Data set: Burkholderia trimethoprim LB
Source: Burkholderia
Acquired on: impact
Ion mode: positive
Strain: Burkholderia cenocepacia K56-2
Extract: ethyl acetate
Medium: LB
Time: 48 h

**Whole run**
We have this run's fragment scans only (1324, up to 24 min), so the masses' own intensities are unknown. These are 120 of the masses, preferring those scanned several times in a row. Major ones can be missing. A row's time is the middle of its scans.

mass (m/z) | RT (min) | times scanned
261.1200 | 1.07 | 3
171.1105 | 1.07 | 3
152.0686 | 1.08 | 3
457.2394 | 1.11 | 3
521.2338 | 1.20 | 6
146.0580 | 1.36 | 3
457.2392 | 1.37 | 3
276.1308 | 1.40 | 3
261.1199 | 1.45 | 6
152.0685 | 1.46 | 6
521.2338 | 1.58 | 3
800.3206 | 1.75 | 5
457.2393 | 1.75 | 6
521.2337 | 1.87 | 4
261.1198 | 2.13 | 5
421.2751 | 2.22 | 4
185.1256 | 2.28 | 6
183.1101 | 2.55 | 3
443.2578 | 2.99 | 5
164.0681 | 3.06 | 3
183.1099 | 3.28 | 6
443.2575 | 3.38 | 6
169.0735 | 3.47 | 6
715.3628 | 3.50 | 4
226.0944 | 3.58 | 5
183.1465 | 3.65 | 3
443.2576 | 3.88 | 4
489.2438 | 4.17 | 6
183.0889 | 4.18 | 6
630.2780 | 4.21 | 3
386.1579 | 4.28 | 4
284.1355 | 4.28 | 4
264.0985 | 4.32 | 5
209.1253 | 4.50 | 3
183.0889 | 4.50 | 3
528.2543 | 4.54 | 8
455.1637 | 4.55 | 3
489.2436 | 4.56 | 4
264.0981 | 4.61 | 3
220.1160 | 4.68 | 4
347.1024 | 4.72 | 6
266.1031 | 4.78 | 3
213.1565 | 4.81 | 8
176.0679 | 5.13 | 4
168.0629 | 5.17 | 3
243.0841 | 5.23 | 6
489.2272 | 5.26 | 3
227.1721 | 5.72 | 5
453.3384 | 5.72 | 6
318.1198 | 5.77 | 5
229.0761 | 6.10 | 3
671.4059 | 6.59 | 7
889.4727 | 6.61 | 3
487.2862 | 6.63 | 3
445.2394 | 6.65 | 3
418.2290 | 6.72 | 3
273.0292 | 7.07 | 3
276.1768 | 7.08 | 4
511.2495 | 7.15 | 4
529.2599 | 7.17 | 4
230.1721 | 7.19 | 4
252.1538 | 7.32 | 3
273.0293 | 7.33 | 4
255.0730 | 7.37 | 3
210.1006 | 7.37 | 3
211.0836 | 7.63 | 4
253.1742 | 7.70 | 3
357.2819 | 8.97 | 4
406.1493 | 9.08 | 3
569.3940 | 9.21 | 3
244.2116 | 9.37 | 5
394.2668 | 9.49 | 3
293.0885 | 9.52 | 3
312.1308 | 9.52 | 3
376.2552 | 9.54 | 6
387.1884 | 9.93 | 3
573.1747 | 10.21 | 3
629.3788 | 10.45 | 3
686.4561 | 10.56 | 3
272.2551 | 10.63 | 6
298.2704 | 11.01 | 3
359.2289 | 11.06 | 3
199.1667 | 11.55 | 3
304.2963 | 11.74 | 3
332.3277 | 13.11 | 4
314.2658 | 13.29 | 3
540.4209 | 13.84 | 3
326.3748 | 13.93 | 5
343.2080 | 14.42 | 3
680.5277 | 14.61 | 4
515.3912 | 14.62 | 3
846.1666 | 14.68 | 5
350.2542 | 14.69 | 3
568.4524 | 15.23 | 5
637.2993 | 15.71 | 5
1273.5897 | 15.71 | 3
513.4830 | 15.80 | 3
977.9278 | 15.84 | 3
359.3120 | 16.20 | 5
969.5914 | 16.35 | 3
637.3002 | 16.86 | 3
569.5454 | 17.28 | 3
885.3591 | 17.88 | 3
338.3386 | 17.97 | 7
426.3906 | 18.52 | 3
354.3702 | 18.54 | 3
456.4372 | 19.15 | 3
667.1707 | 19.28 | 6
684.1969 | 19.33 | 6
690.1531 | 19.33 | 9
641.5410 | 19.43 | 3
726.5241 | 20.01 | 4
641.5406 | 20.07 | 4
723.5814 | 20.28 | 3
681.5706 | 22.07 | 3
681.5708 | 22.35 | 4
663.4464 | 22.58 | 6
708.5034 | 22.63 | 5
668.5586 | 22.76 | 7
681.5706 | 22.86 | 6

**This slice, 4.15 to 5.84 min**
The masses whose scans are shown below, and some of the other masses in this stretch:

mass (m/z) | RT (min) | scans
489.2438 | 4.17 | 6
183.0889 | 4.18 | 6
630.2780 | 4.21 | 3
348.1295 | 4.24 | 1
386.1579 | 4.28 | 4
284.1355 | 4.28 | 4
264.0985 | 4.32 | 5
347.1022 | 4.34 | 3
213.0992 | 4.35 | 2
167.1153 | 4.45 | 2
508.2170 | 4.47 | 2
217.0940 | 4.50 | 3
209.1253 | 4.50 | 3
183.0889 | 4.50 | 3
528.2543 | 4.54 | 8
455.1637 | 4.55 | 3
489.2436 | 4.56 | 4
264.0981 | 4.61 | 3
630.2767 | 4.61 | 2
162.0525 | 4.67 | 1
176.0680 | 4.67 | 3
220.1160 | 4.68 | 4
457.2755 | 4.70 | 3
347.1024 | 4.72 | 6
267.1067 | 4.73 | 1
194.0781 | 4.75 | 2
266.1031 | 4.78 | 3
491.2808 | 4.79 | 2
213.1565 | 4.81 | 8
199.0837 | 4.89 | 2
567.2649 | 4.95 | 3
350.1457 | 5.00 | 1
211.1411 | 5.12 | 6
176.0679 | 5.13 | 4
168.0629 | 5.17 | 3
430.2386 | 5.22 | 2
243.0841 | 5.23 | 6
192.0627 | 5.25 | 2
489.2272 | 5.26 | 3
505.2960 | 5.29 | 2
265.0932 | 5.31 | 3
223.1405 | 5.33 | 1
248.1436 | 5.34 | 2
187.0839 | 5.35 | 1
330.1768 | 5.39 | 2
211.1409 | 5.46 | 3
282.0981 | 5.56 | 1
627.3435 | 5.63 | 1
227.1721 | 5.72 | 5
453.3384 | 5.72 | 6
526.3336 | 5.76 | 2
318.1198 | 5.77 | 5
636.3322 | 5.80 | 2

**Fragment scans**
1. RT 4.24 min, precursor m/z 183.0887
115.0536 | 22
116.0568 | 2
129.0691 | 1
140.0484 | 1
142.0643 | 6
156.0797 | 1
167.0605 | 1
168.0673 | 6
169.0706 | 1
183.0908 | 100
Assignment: Likely formula C12H10N2 ([M+H]+, ion C12H11N2+). Confidence 0.91.
Peak assignments: 183.0908: C12H11N2+ precursor | 167.0605: C11H7N2+ (CH4 lost) | 156.0797: C11H10N+ (HCN lost) | 142.0643: C10H8N+ (C2H3N lost) | 115.0536: C9H7+ (C3H4N2 lost)
Structure candidates for C12H10N2 [M+H]+, most likely first: Harman, Cc1nccc2c1[nH]c1ccccc12 0.12 | not listed 0.88

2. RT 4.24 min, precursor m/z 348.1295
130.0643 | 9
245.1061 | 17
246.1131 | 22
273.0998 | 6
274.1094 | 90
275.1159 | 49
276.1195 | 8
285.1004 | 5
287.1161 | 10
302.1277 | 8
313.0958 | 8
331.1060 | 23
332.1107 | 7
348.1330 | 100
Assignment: Tentative formulas, best first: C18H19N3NaO3+, score 0.16.

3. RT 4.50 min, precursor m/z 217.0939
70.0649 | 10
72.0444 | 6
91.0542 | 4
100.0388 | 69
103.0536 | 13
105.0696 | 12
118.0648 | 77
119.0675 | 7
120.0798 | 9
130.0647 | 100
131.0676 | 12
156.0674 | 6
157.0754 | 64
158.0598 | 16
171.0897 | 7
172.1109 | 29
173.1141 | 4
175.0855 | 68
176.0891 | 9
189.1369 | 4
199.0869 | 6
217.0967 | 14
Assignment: Likely formula C12H12N2O2 ([M+H]+, ion C12H13N2O2+). Confidence 0.88.
Peak assignments: 217.0967: C12H13N2O2+ precursor | 199.0869: C12H11N2O+ (H2O lost) | 175.0855: C10H11N2O+ (C2H2O lost) | 158.0598: C10H8NO+ (C2H5NO lost) | 157.0754: C10H9N2+ (C2H4O2 lost) | 130.0647: C9H8N+ (C3H5NO2 lost) | 120.0798: C8H10N+ (C4H3NO2 lost) | 118.0648: C8H8N+ (C4H5NO2 lost) | 105.0696: C8H9+ | 103.0536: C8H7+ | 100.0388: C4H6NO2+ | 91.0542: C7H7+ | 72.0444: C3H6NO+ | 70.0649: C4H8N+
Structure candidates for C12H12N2O2 [M+H]+, most likely first: N-Acetyl-beta-oxotryptamine, CC(=O)NCC(=O)c1c[nH]c2ccccc12 0.15 | not listed 0.85

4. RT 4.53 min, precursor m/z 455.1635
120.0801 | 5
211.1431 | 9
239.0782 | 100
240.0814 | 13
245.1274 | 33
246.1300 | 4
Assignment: Appears at about the same time as scan 3, and the two masses fit one molecule, C12H12N2O2, as [M+H]+ there and [2M+Na]+ here. That would make the ion C24H24N4NaO4+.
Peak assignments: 120.0801: C8H10N+

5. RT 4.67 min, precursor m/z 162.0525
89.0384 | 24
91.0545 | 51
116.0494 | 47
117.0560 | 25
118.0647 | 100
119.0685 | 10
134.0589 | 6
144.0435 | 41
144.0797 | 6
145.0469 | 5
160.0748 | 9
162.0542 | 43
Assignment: Fragments with one fitting formula: 91.0545 C7H7+. Commonly read as 91.0545 (benzyl or tropylium), though other structures fit.

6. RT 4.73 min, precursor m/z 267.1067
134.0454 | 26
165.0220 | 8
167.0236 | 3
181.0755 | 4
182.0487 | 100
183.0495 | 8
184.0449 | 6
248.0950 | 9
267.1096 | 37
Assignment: Tentative formulas, best first: C11H15N4O4+, score 0.48.

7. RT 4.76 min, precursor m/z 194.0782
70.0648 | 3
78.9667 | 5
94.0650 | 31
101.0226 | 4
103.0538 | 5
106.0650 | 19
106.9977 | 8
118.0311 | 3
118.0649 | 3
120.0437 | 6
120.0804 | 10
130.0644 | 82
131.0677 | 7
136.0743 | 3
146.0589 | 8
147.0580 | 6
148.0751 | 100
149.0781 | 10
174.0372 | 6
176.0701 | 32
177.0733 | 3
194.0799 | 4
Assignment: Fragments with one fitting formula: 94.0650 C6H8N+.

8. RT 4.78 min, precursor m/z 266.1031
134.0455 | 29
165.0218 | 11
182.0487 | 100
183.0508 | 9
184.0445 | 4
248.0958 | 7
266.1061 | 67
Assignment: No annotation.

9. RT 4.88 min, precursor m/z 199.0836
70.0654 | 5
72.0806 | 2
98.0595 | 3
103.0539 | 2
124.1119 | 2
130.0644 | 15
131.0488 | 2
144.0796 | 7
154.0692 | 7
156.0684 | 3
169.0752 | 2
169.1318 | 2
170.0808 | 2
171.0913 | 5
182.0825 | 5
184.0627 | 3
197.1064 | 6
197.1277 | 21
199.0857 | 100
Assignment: Ion formula probably C12H11N2O+.

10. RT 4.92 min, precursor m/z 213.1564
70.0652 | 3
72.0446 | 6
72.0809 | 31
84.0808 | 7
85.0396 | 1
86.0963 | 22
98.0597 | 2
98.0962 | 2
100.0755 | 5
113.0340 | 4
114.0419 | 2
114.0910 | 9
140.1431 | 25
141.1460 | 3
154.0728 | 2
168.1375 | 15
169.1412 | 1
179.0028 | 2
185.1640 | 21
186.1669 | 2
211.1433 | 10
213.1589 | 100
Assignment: Fragments with one fitting formula: 86.0963 C5H12N+, 72.0809 C4H10N+. Commonly read as 86.0963 (leucine or isoleucine immonium), though other structures fit.

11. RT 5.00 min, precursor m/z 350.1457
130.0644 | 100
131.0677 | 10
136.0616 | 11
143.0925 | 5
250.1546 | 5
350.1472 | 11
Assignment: Likely formula C20H19N3O3 ([M+H]+, ion C20H20N3O3+). Confidence 0.71.
Peak assignments: 350.1472: C20H20N3O3+ precursor | 130.0644: C9H8N+

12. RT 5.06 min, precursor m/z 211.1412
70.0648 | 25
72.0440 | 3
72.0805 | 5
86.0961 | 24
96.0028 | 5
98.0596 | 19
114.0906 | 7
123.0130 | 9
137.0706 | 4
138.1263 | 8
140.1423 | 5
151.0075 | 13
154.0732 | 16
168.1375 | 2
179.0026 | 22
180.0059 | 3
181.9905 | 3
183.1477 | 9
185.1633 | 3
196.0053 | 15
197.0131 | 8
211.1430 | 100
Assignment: Tentatively Cyclo(proline-leucine), CC(C)CC1NC(=O)C2CCCN2C1=O or a related isomer (C11H18N2O2, [M+H]+). Confidence 0.58. Class: Carboxylic acids and derivatives.
Peak assignments: 211.1430: C11H19N2O2+ precursor | 183.1477: C10H19N2O+ (CO lost) | 168.1375: C10H18NO+ (HNCO lost) | 140.1423: C9H18N+ (C2HNO2 lost) | 138.1263: C9H16N+ (C2H3NO2 lost) | 137.0706: C7H9N2O+ (C4H10O lost) | 114.0906: C6H12NO+ (C5H7NO lost) | 98.0596: C5H8NO+ | 86.0961: C5H12N+ | 72.0805: C4H10N+ | 72.0440: C3H6NO+ | 70.0648: C4H8N+
Structure candidates for C11H18N2O2 [M+H]+, most likely first: Cyclo(proline-leucine), CC(C)CC1NC(=O)C2CCCN2C1=O 0.24 | not listed 0.76

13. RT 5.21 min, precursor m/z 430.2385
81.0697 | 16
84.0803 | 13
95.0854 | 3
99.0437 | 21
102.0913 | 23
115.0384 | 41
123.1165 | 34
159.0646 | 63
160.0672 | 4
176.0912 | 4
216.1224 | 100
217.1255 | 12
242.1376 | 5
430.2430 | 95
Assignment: Likely COC(=O)CCC(=O)OCCN1C(C)(C)CC(OC(=O)CCC(=O)OC)CC1(C)C (C21H35NO8, [M+H]+). Confidence 0.78. Class: Carboxylic acids and derivatives.
Peak assignments: 430.2430: C21H36NO8+ precursor | 242.1376: C12H20NO4+ | 216.1224: C10H18NO4+ | 176.0912: C7H14NO4+ | 159.0646: C7H11O4+ (piece *CCOC(=O)CCC(=O)OC) | 123.1165: C9H15+ | 115.0384: C5H7O3+ (piece *C(=O)CCC(=O)OC) | 102.0913: C5H12NO+ | 99.0437: C5H7O2+ | 84.0803: C5H10N+ tetrahydropyridinium (piperidine type) | 81.0697: C6H9+
Structure candidates for C21H35NO8 [M+H]+, most likely first: COC(=O)CCC(=O)OCCN1C(C)(C)CC(OC(=O)CCC(=O)OC)CC1(C)C 0.78 | not listed 0.22

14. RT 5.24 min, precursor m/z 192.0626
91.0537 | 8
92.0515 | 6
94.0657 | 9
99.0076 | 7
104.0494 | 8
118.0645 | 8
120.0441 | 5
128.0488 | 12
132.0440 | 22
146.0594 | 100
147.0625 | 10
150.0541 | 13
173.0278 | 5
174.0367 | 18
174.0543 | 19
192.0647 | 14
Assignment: Likely formula C10H9NO3 ([M+H]+, ion C10H10NO3+). Confidence 0.83.
Peak assignments: 192.0647: C10H10NO3+ precursor | 174.0543: C10H8NO2+ (H2O lost) | 150.0541: C8H8NO2+ (C2H2O lost) | 146.0594: C9H8NO+ (CH2O2 lost) | 132.0440: C8H6NO+ (C2H4O2 lost) | 128.0488: C9H6N+ (CH2O2 + H2O lost) | 120.0441: C7H6NO+ (C3H4O2 lost) | 118.0645: C8H8N+ (C2H2O3 lost) | 104.0494: C7H6N+ (C3H4O3 lost) | 99.0076: C4H3O3+ (C6H7N lost) | 94.0657: C6H8N+ (C4H2O3 lost) | 91.0537: C7H7+

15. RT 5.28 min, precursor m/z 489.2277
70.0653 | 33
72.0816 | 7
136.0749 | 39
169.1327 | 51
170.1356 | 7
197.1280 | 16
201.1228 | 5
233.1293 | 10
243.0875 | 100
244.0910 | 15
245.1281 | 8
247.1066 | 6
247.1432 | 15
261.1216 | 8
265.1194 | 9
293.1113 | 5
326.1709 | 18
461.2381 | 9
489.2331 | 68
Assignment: Fragments with one fitting formula: 72.0816 C4H10N+, 70.0653 C4H8N+. Commonly read as 70.0653 (proline immonium), though other structures fit.

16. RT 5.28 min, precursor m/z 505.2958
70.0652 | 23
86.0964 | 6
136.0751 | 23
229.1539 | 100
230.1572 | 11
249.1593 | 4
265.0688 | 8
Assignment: Tentatively CCC(C)C(NC(=O)C1CCCN1C(=O)C(NC(=O)C(N)Cc1ccc(O)cc1)C(C)CC)C(=O)O or a related isomer (C26H40N4O6, [M+H]+). Confidence 0.53.
Peak assignments: 249.1593: C14H21N2O2+ | 229.1539: C11H21N2O3+ | 136.0751: C8H10NO+ | 86.0964: C5H12N+ | 70.0652: C4H8N+

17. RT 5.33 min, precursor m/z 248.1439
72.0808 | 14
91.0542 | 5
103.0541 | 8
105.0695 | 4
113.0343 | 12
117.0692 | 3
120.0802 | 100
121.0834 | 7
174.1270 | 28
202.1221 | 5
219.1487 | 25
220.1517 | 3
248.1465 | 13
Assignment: Tentative formulas, best first: C18H18N+, score 0.62. If C18H18N+: fragment formulas: 120.0802 C8H10N+, 105.0695 C8H9+, 103.0541 C8H7+, 91.0542 C7H7+, 72.0808 C4H10N+.

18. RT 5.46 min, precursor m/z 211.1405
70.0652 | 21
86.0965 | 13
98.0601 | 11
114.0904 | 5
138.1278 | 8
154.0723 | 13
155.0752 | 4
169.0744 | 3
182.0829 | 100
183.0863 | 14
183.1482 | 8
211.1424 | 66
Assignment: Fragments with one fitting formula: 138.1278 C9H16N+, 86.0965 C5H12N+, 70.0652 C4H8N+. Commonly read as 70.0652 (proline immonium), though other structures fit.

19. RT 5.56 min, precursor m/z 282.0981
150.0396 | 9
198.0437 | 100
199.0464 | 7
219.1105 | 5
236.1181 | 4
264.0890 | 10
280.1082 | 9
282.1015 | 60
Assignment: Likely formula C11H15N5O2S ([M+H]+, ion C11H16N5O2S+). Confidence 0.90. Class: Imidazopyrimidines.
Peak assignments: 282.1015: C11H16N5O2S+ precursor | 264.0890: C11H14N5OS+ (H2O lost) | 198.0437: C6H8N5OS+ (C5H8O lost) | 150.0396: C5H4N5O+
Structure candidates for C11H15N5O2S [M+H]+, most likely first: CSc1nc(NCC=C(C)CO)c2[nH]c(=O)[nH]c2n1 (in silico) 0.10 | not listed 0.90

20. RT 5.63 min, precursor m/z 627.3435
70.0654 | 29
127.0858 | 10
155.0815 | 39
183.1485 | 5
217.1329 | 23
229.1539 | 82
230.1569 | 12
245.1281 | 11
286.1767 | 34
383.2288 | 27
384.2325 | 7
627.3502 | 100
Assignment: Likely Isoleucine, L-prolyl-phenylalanyl-prolylglycyl-prolyl-, CCC(C)C(NC(=O)C1CCCN1C(=O)CNC(=O)C1CCCN1C(=O)C(Cc1ccccc1)NC(=O)C1CCCN1)C(=O)O or a close isomer (C32H46N6O7, [M+H]+). Confidence 0.73. Class: Polypeptides.
Peak assignments: 627.3502: C32H47N6O7+ precursor | 383.2288: C18H31N4O5+ | 286.1767: C13H24N3O4+ | 245.1281: C14H17N2O2+ | 229.1539: C11H21N2O3+ | 217.1329: C13H17N2O+ | 183.1485: C10H19N2O+ | 155.0815: C7H11N2O2+ | 127.0858: C6H11N2O+ | 70.0654: C4H8N+

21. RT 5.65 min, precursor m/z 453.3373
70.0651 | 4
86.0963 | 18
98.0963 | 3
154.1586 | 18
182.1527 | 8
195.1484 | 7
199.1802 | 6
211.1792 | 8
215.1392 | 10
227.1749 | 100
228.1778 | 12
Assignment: Possibly a dimer of the ion at 227.1749. Fragments with one fitting formula: 154.1586 C10H20N+, 86.0963 C5H12N+. Commonly read as 86.0963 (leucine or isoleucine immonium), though other structures fit.

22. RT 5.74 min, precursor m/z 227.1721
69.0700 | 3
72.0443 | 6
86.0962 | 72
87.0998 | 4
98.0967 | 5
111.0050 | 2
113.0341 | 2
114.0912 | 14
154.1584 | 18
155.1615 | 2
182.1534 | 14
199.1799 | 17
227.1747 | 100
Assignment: Composition C12H23N2O2+; not identified further. Confidence 0.92.
Peak assignments: 227.1747: C12H23N2O2+ precursor | 199.1799: C11H23N2O+ (CO lost) | 182.1534: C11H20NO+ (CH3NO lost) | 154.1584: C10H20N+ (C2H3NO2 lost) | 114.0912: C6H12NO+ | 98.0967: C6H12N+ | 86.0962: C5H12N+ | 72.0443: C3H6NO+ | 69.0700: C5H9+
Structure candidates, most likely first: Leucylleucine, CC(C)CC(N)C(=O)NC(CC(C)C)C(=O)O as [M+H-H2O]+ 0.26 | Cyclo(L-leucyl-leucyl), CC(C)CC1NC(=O)C(CC(C)C)NC1=O as [M+H]+ 0.06 | Cyclo-(Leu-Ile), CCC(C)C1N=C(O)C(CC(C)C)N=C1O as [M+H]+ 0.06 | not listed 0.62

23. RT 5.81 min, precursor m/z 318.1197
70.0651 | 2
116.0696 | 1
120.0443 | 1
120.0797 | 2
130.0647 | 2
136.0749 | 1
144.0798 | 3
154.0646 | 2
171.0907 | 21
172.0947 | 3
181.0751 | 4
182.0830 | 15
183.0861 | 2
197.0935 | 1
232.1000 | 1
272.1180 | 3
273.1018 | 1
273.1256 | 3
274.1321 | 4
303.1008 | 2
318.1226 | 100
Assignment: Ion formula probably C19H16N3O2+. Confidence 0.83.
Peak assignments: 318.1226: C19H16N3O2+ precursor | 274.1321: C18H16N3+ (CO2 lost) | 273.1018: C18H13N2O+ (CH3NO lost) | 272.1180: C18H14N3+ (CH2O2 lost) | 181.0751: C12H9N2+ | 171.0907: C11H11N2+ | 154.0646: C11H8N+ | 144.0798: C10H10N+ | 130.0647: C9H8N+ | 120.0797: C8H10N+ | 70.0651: C4H8N+

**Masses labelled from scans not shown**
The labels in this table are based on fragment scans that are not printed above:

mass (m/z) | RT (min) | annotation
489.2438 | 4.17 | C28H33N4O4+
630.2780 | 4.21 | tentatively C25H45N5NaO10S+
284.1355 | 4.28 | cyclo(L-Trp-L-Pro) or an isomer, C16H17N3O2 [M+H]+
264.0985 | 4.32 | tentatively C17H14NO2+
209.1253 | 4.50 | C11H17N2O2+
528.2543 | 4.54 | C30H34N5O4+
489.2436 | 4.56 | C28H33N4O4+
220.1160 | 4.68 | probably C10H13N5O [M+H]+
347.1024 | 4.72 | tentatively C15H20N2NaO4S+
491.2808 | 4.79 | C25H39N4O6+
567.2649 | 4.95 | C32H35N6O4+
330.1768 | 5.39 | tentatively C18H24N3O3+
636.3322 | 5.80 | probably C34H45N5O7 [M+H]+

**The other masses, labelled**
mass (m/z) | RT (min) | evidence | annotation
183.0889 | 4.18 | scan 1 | probably C12H10N2 [M+H]+
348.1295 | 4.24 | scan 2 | unassigned
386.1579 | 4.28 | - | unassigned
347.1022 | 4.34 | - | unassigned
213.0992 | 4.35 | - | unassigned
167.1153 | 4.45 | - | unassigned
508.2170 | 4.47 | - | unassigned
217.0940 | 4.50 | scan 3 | probably C12H12N2O2 [M+H]+
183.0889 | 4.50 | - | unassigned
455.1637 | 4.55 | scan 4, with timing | probably [2M+Na]+ of the molecule that gives 217.0940 (C12H12N2O2)
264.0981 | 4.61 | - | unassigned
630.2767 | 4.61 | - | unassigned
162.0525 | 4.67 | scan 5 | unassigned
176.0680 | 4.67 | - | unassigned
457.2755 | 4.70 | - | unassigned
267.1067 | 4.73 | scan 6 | unassigned
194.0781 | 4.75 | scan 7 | unassigned
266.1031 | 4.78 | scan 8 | unassigned
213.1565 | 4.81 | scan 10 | unassigned
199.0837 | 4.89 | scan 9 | tentatively C12H11N2O+
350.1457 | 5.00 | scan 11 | probably C20H19N3O3 [M+H]+
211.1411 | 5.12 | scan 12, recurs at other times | tentatively Cyclo(proline-leucine) or an isomer, C11H18N2O2 [M+H]+ (perhaps background, or a peak's tail)
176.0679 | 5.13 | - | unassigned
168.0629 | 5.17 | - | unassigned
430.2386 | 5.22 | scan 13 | likely COC(=O)CCC(=O)OCCN1C(C)(C)CC(OC(=O)CCC(=O)OC)CC1(C)C, C21H35NO8 [M+H]+, usually a lab contaminant
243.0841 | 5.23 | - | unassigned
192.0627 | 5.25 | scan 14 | probably C10H9NO3 [M+H]+
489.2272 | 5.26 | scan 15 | unassigned
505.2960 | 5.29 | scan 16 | tentatively CCC(C)C(NC(=O)C1CCCN1C(=O)C(NC(=O)C(N)Cc1ccc(O)cc1)C(C)CC)C(=O)O or an isomer, C26H40N4O6 [M+H]+
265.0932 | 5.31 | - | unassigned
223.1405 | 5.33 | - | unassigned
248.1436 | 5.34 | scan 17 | unassigned
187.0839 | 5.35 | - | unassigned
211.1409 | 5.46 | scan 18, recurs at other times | unassigned (perhaps background, or a peak's tail)
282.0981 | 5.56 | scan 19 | probably C11H15N5O2S [M+H]+
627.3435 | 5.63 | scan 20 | likely Isoleucine, L-prolyl-phenylalanyl-prolylglycyl-prolyl- or an isomer, C32H46N6O7 [M+H]+
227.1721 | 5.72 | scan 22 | C12H23N2O2+
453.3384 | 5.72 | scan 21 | unassigned
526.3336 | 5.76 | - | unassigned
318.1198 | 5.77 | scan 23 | tentatively C19H16N3O2+

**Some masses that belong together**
- At 4.50 min, 2 masses probably come from one molecule, C12H12N2O2: 217.0940 [M+H]+ and 455.1637 [2M+Na]+.